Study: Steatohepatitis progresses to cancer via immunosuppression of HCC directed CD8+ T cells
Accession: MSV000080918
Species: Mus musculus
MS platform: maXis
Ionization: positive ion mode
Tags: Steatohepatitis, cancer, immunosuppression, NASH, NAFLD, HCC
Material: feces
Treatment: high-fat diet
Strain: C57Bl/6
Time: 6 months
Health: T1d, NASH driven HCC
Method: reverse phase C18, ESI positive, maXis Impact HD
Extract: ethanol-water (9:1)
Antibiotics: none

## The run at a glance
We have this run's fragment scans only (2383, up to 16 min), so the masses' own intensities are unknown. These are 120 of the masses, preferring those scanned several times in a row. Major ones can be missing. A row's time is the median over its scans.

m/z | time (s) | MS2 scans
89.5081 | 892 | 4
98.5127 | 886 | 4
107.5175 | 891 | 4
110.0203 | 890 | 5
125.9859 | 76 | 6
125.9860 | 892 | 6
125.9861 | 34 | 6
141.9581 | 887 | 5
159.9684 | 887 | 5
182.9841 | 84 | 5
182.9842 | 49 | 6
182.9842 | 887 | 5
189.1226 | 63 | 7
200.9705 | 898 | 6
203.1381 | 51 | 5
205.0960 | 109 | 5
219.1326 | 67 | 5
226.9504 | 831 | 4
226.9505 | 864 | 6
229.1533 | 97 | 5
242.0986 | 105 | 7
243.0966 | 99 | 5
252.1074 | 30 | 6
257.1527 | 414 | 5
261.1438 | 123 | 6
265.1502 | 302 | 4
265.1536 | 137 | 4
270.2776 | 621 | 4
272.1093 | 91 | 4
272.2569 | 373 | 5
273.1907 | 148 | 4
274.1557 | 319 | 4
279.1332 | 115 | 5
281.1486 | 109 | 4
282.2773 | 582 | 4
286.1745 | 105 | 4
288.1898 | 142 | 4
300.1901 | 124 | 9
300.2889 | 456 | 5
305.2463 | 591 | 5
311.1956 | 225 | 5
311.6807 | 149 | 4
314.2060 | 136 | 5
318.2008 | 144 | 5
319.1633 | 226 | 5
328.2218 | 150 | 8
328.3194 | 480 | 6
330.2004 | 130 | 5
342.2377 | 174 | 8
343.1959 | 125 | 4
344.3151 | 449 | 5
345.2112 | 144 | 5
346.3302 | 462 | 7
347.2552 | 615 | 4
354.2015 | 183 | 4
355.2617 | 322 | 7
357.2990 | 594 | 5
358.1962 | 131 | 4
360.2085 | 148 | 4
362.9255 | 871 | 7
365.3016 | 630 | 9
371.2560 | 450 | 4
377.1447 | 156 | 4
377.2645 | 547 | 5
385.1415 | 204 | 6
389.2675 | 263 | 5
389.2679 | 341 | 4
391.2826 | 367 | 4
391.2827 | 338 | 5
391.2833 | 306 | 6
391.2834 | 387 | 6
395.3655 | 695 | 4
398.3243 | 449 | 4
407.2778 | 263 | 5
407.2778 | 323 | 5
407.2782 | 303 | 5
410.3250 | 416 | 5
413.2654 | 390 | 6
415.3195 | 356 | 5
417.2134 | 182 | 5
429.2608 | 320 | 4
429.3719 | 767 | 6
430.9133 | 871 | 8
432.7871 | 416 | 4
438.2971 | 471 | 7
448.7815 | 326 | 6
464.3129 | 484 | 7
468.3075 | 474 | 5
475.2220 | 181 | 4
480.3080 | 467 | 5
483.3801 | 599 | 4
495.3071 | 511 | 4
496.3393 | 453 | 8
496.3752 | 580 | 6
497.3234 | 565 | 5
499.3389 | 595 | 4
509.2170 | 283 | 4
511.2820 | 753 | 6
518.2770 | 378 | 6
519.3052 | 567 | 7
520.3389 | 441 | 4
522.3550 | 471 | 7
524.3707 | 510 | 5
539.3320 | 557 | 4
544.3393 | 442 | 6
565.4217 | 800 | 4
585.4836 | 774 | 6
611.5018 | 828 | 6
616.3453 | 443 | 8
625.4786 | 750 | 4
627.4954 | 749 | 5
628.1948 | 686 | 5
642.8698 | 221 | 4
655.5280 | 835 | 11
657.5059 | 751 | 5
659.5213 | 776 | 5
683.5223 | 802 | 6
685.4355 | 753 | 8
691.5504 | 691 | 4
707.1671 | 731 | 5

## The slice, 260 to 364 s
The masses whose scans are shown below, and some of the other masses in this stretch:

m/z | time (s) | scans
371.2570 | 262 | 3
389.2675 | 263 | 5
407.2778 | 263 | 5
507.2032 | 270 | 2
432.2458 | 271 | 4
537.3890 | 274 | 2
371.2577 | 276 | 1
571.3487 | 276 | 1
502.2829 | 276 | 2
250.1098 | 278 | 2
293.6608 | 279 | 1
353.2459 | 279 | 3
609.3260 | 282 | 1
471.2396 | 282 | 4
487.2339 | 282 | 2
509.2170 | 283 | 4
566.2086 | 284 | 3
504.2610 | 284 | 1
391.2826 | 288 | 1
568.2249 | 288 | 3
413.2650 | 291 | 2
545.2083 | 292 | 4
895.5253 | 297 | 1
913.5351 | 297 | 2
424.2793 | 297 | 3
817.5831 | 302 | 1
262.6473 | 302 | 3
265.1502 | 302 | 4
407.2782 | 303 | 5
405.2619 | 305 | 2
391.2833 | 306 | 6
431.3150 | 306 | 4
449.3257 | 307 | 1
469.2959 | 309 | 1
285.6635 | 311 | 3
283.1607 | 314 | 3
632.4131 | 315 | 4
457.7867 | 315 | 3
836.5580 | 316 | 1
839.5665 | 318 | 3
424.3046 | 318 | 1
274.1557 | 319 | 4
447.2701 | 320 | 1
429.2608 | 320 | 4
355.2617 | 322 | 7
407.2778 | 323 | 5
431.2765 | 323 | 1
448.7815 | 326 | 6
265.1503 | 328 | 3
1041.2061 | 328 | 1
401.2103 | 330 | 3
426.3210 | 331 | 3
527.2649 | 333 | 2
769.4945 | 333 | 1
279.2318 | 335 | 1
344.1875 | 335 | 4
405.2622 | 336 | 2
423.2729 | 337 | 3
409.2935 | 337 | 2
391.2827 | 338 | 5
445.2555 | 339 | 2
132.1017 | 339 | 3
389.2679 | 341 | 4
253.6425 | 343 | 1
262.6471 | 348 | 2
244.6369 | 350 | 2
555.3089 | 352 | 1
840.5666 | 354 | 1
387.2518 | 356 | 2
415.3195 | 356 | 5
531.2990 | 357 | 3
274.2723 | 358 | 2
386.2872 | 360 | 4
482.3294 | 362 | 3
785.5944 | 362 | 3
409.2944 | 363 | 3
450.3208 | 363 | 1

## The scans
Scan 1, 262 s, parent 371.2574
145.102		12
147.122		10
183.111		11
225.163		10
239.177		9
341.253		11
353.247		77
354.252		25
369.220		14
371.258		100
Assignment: The ion is C24H35O3+. May be an in-source fragment.
Assigned peaks:
  371.258 C24H35O3+ precursor
  353.247 C24H33O2+ loss of H2O
  225.163 C17H21+

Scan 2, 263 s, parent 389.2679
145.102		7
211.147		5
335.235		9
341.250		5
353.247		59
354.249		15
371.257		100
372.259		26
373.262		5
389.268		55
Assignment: The ion is C24H37O4+.
Candidates, with the chance of each:
  3beta-Hydroxy-11-oxo-5beta-chol-8-en-24-oic Acid, CC(CCC(=O)O)C1CCC2C3=C(C(=O)CC21C)C1(C)CCC(O)CC1CC3 as [M+H]+, p=0.04
  3,12-Diketocholanic acid, CC(CCC(=O)O)C1CCC2C3CCC4CC(=O)CCC4(C)C3CC(=O)C12C as [M+H]+, p=0.04
  3beta,7alpha,12alpha-Trihydroxychol-5-en-24-oic Acid, CC(CCC(=O)O)C1CCC2C3C(O)C=C4CC(O)CCC4(C)C3CC(O)C12C as [M+H-H2O]+, p=0.03
  none of these, p=0.89
Assigned peaks:
  389.268 C24H37O4+ precursor
  371.257 C24H35O3+ loss of H2O
  353.247 C24H33O2+ loss of 2 H2O
  335.235 C24H31O+ loss of 3 H2O
  211.147 C16H19+
  145.102 C11H13+

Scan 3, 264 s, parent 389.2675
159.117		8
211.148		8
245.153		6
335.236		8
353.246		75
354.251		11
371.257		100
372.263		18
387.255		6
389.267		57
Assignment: The ion is C24H37O4+. Class: Steroids and steroid derivatives.
Assigned peaks:
  389.267 C24H37O4+ precursor
  371.257 C24H35O3+ loss of H2O
  353.246 C24H33O2+ loss of 2 H2O
  335.236 C24H31O+ loss of 3 H2O
  245.153 C16H21O2+
  211.148 C16H19+
  159.117 C12H15+

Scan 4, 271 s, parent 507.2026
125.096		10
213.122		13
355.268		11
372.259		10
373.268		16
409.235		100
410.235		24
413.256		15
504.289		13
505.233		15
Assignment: Ion formula probably C24H36NaO8S+. This scan alone may not settle the call. Some main peaks are unassigned, so the spectrum may be mixed.

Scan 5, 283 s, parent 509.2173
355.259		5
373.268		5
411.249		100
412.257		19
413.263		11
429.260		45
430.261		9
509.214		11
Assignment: C24H38NaO8S+; most likely C24H38O8S as [M+Na]+. No structure assigned. Class: Steroids and steroid derivatives.
Candidates for C24H38O8S [M+Na]+, with the chance of each:
  CC(CCC(=O)O)C1CCC2C3C(O)CC4CC(OS(=O)(=O)O)CCC4(C)C3CC(=O)C12C (in silico), p=0.13
  CC(CCC(=O)O)C1CCC2C3C(OS(=O)(=O)O)CC4CC(=O)CCC4(C)C3CC(O)C12C, p=0.13
  CC(CCC(=O)O)C1CCC2C3C(=O)CC4CC(O)CCC4(C)C3CC(OS(=O)(=O)O)C12C (in silico), p=0.03
  none of these, p=0.71
Assigned peaks:
  509.214 C24H38NaO8S+ precursor
  429.260 C24H38NaO5+ loss of SO3
  412.257 C24H37NaO4+•
  411.249 C24H36NaO4+ loss of H2O4S
  355.259 C22H36NaO2+

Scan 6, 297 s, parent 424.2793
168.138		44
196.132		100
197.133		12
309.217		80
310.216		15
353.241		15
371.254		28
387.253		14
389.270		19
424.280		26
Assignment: C22H38N3O5+; most likely C22H37N3O5 as [M+H]+. No structure assigned.
Assigned peaks:
  424.280 C22H38N3O5+ precursor
  371.254 C19H35N2O5+ loss of C3H3N
  310.216 C21H28NO+
  309.217 C17H29N2O3+
  196.132 C11H18NO2+
  168.138 C10H18NO+

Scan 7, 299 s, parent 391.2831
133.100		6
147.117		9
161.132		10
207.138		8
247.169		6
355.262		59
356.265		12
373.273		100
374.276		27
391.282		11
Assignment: The ion is C24H39O4+. Class: Steroids and steroid derivatives.
Assigned peaks:
  391.282 C24H39O4+ precursor
  373.273 C24H37O3+ loss of H2O
  355.262 C24H35O2+ loss of 2 H2O
  247.169 C16H23O2+
  207.138 C13H19O2+
  161.132 C12H17+
  147.117 C11H15+
  133.100 C10H13+

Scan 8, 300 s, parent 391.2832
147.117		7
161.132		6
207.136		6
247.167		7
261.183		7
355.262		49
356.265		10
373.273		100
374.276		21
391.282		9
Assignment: The ion is C24H39O4+.
Assigned peaks:
  391.282 C24H39O4+ precursor
  373.273 C24H37O3+ loss of H2O
  355.262 C24H35O2+ loss of 2 H2O
  261.183 C17H25O2+
  161.132 C12H17+
  147.117 C11H15+

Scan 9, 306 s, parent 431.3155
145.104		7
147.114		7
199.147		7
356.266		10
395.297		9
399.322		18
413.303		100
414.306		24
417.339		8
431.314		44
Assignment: The ion is C27H43O4+.
Assigned peaks:
  431.314 C27H43O4+ precursor
  413.303 C27H41O3+ loss of H2O
  199.147 C15H19+

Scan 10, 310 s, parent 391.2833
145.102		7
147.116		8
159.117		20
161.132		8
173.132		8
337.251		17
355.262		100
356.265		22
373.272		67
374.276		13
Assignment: The ion is C24H39O4+.
Assigned peaks:
  373.272 C24H37O3+ loss of H2O
  355.262 C24H35O2+ loss of 2 H2O
  337.251 C24H33O+ loss of 3 H2O
  173.132 C13H17+
  161.132 C12H17+
  159.117 C12H15+
  147.116 C11H15+
  145.102 C11H13+

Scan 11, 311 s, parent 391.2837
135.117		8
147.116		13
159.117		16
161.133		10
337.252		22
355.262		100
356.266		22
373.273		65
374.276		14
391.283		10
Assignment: The ion is C24H39O4+.
Assigned peaks:
  391.283 C24H39O4+ precursor
  373.273 C24H37O3+ loss of H2O
  355.262 C24H35O2+ loss of 2 H2O
  337.252 C24H33O+ loss of 3 H2O
  161.133 C12H17+
  159.117 C12H15+
  147.116 C11H15+
  135.117 C10H15+

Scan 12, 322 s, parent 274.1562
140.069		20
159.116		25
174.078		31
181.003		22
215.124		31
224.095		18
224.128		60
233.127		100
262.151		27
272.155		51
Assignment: Fragments with one fitting formula: 159.116 C12H15+. No confident formula. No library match.

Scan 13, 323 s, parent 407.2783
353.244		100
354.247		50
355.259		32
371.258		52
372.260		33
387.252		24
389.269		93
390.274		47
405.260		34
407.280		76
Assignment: The ion is C24H39O5+.

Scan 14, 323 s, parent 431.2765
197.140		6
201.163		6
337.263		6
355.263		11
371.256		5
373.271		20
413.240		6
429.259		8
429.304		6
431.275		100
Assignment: The ion is C24H40NaO5+. This scan alone may not settle the call.

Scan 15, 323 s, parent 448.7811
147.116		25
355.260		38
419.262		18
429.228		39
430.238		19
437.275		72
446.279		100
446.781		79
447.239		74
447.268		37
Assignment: Fragments with one fitting formula: 147.116 C11H15+. No confident formula. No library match.

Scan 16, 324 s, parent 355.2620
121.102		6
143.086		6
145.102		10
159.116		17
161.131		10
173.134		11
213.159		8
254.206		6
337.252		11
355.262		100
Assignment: The ion is C24H35O2+.

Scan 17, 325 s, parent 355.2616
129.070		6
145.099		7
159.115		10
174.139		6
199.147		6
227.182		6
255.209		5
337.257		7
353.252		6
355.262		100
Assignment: The ion is C24H35O2+.

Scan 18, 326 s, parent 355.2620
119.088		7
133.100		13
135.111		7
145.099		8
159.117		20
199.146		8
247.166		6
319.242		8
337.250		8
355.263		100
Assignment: The ion is C24H35O2+.

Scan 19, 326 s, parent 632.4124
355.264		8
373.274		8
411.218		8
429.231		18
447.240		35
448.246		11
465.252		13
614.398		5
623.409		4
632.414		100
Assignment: No confident formula. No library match.

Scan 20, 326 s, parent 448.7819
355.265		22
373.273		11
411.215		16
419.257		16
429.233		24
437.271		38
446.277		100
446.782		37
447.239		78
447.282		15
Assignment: No confident formula. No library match.

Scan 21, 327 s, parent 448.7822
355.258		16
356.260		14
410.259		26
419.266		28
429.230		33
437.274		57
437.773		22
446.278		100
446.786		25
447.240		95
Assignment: No confident formula. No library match.

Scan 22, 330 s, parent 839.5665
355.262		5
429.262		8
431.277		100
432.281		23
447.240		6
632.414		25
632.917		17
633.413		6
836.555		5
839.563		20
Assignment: The ion is C48H80NaO10+.
Assigned peaks:
  839.563 C48H80NaO10+ precursor
  633.413 C38H58NaO6+
  355.262 C24H35O2+

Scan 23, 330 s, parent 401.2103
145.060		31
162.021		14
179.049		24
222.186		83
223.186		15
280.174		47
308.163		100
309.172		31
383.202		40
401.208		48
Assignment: C19H33N2O5S+; most likely C19H32N2O5S as [M+H]+. No structure assigned.
Assigned peaks:
  401.208 C19H33N2O5S+ precursor
  309.172 C14H29O5S+ loss of C5H4N2
  222.186 C14H24NO+
  179.049 C13H7O+
  145.060 C5H9N2O3+

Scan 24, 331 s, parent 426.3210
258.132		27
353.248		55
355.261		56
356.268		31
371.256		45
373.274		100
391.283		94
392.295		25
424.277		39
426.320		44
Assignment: Ion formula probably C24H44NO5+.

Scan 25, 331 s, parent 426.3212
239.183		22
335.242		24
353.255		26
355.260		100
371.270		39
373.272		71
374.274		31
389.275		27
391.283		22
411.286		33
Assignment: Ion formula probably C24H44NO5+. Some main peaks are unassigned, so the spectrum may be mixed.

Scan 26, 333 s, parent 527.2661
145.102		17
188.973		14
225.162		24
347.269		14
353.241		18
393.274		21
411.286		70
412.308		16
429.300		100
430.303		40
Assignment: Ion formula probably C27H43O8S+.

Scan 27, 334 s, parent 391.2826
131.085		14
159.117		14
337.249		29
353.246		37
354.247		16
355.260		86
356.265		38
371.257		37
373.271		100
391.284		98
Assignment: The ion is C24H39O4+. This scan alone may not settle the call.

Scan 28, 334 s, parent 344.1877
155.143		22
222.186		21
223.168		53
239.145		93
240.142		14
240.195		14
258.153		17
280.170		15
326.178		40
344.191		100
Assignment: Mass differences fit H2O to 326.178. Formula candidates: C17H30NO4S+ 0.69. The first would be C17H29NO4S as [M+H]+. If C17H30NO4S+: peaks explained: 326.178 C17H28NO3S+, 258.153 C13H24NO2S+, 240.195 C14H26NO2+, 240.142 C13H22NOS+, 239.145 C14H23OS+, 223.168 C14H23O2+, 155.143 C10H19O+. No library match.

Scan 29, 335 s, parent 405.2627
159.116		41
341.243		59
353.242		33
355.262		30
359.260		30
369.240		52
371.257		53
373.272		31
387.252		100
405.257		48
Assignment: The ion is C24H37O5+. This scan alone may not settle the call.

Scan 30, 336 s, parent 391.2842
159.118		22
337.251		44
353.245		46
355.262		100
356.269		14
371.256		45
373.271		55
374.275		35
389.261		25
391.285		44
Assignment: The ion is C24H39O4+. This scan alone may not settle the call.

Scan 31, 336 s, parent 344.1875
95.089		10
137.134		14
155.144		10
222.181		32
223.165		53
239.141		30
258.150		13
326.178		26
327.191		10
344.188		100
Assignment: Ion formula probably C17H30NO4S+. This scan alone may not settle the call.

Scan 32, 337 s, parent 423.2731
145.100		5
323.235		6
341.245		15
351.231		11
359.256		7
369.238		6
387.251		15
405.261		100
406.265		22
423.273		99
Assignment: The ion is C24H39O6+.
Assigned peaks:
  423.273 C24H39O6+ precursor
  405.261 C24H37O5+ loss of H2O
  387.251 C24H35O4+ loss of 2 H2O
  359.256 C23H35O3+ loss of CH2O2 + H2O
  351.231 C24H31O2+
  323.235 C23H31O+
  145.100 C11H13+

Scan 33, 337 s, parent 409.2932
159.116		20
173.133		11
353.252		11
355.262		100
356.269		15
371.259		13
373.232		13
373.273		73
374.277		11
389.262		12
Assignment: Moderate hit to Muricholic acid, CC(CCC(=O)O)C1CCC2C3C(O)C(O)C4CC(O)CCC4(C)C3CCC12C; C24H40O5 as [M+H]+. The formula is firmer than the structure. The isomer cholic acid (CC(CCC(=O)O)C1CCC2C3C(O)CC4CC(O)CCC4(C)C3CC(O)C12C) fits about as well.
Assigned peaks:
  373.273 C24H37O3+ loss of 2 H2O
  356.269 C24H36O2+•
  355.262 C24H35O2+ loss of 3 H2O
  173.133 C13H17+
  159.116 C12H15+

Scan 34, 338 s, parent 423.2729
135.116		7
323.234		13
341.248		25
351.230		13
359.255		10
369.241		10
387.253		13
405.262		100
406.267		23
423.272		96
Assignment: The ion is C24H39O6+.
Assigned peaks:
  423.272 C24H39O6+ precursor
  405.262 C24H37O5+ loss of H2O
  387.253 C24H35O4+ loss of 2 H2O
  369.241 C24H33O3+ loss of 3 H2O
  351.230 C24H31O2+
  341.248 C23H33O2+
  135.116 C10H15+

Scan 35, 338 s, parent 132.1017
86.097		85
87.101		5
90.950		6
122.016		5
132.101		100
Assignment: C6H14NO2+; most likely C6H13NO2 as [M+H]+. No structure assigned.
Candidates for C6H13NO2 [M+H]+, with the chance of each:
  Leucine, CC(C)CC(N)C(=O)O, p=0.45
  Isoleucine, CCC(C)C(N)C(=O)O, p=0.07
  none of these, p=0.48
Assigned peaks:
  132.101 C6H14NO2+ precursor
  86.097 C5H12N+ loss of CH2O2

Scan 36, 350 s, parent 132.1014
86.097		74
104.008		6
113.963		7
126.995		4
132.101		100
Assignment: C6H14NO2+; most likely C6H13NO2 as [M+H]+. No structure assigned.
Assigned peaks:
  132.101 C6H14NO2+ precursor
  86.097 C5H12N+ loss of CH2O2

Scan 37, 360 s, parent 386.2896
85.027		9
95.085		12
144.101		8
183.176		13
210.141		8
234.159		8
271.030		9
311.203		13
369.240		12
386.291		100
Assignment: [M+H]+ of CAR 14:1;O, C21H39NO5 (rule-based lipid annotation).
Assigned peaks:
  386.291 C21H40NO5+ precursor
  144.101 C7H14NO2+
  95.085 C7H11+
  85.027 C4H5O2+

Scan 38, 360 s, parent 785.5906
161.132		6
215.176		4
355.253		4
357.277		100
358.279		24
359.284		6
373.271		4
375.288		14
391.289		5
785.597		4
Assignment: The ion is C48H81O8+. This scan alone may not settle the call.
Assigned peaks:
  785.597 C48H81O8+ precursor
  375.288 C24H39O3+
  357.277 C24H37O2+
  161.132 C12H17+

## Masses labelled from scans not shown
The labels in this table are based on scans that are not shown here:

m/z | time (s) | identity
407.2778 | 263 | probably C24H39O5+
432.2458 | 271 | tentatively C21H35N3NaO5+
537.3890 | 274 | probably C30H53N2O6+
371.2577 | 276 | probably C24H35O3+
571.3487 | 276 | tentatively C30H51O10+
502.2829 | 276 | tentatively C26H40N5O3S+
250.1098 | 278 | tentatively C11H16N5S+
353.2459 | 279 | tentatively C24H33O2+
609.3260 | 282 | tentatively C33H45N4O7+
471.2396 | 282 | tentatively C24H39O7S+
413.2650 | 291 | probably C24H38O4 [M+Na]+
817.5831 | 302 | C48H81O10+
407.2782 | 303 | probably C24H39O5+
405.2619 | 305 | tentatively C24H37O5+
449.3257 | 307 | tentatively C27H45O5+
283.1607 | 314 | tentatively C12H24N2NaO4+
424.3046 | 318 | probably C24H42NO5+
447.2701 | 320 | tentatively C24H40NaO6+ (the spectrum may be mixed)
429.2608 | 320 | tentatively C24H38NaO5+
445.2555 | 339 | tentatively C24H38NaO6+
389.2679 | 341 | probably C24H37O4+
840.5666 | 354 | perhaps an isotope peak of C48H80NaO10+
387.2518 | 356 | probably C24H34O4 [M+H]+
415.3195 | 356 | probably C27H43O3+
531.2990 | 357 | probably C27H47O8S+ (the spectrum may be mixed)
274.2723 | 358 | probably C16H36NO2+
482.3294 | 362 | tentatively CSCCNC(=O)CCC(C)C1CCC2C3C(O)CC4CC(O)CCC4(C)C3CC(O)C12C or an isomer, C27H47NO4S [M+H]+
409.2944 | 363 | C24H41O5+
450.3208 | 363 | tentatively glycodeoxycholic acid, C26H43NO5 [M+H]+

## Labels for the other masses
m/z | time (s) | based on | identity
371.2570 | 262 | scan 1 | C24H35O3+
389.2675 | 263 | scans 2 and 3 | C24H37O4+
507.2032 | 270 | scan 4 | tentatively C24H36NaO8S+ (the spectrum may be mixed)
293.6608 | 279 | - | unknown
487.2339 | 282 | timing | probably [M+H]+ of the molecule that gives 509.2170 (C24H38O8S)
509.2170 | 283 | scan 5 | probably C24H38O8S [M+Na]+
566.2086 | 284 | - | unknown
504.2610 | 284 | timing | probably [M+NH4]+ of the molecule that gives 509.2170 (C24H38O8S)
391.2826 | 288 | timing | probably [M+H]+ of the molecule that gives 413.2650 (C24H38O4)
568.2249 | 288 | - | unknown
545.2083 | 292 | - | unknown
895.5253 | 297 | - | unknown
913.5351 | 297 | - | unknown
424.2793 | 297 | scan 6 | probably C22H37N3O5 [M+H]+
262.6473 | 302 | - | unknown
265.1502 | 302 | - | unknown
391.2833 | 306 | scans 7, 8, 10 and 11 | C24H39O4+
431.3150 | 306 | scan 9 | C27H43O4+
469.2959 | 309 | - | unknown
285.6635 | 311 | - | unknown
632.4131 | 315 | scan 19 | unknown
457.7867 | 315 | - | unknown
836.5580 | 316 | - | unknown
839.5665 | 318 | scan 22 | C48H80NaO10+
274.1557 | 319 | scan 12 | unknown
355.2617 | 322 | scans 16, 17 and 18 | probably C24H35O2+
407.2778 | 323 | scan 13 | probably C24H39O5+
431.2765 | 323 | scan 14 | probably C24H40NaO5+
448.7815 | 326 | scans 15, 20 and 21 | unknown
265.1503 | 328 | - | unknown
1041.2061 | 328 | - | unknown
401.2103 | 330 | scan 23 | probably C19H32N2O5S [M+H]+
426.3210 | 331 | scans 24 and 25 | tentatively C24H44NO5+
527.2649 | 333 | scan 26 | tentatively C27H43O8S+
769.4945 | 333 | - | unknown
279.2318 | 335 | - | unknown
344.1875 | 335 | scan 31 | tentatively C17H30NO4S+
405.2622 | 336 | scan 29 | probably C24H37O5+
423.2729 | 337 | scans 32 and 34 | C24H39O6+
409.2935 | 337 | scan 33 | tentatively Muricholic acid or an isomer, C24H40O5 [M+H]+
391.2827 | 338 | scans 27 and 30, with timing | probably [M+H-H2O]+ of the molecule that gives 409.2935 (tentatively Muricholic acid or an isomer)
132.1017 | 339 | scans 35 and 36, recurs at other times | probably C6H13NO2 [M+H]+ (perhaps background, or a peak's tail)
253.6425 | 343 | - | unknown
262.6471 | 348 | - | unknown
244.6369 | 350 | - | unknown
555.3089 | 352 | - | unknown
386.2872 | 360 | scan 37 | CAR 14:1;O, C21H39NO5 [M+H]+
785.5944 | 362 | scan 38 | probably C48H81O8+

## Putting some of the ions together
- At 283 s, 3 masses probably come from one molecule, C24H38O8S: 509.2170 [M+Na]+, 487.2339 [M+H]+ and 504.2610 [M+NH4]+.
- At 291 s, 2 masses probably come from one molecule, C24H38O4: 413.2650 [M+Na]+ and 391.2826 [M+H]+.
- At 337 s, 2 masses probably come from one molecule, tentatively Muricholic acid or an isomer (C24H40O5): 409.2935 [M+H]+ and 391.2827 [M+H-H2O]+.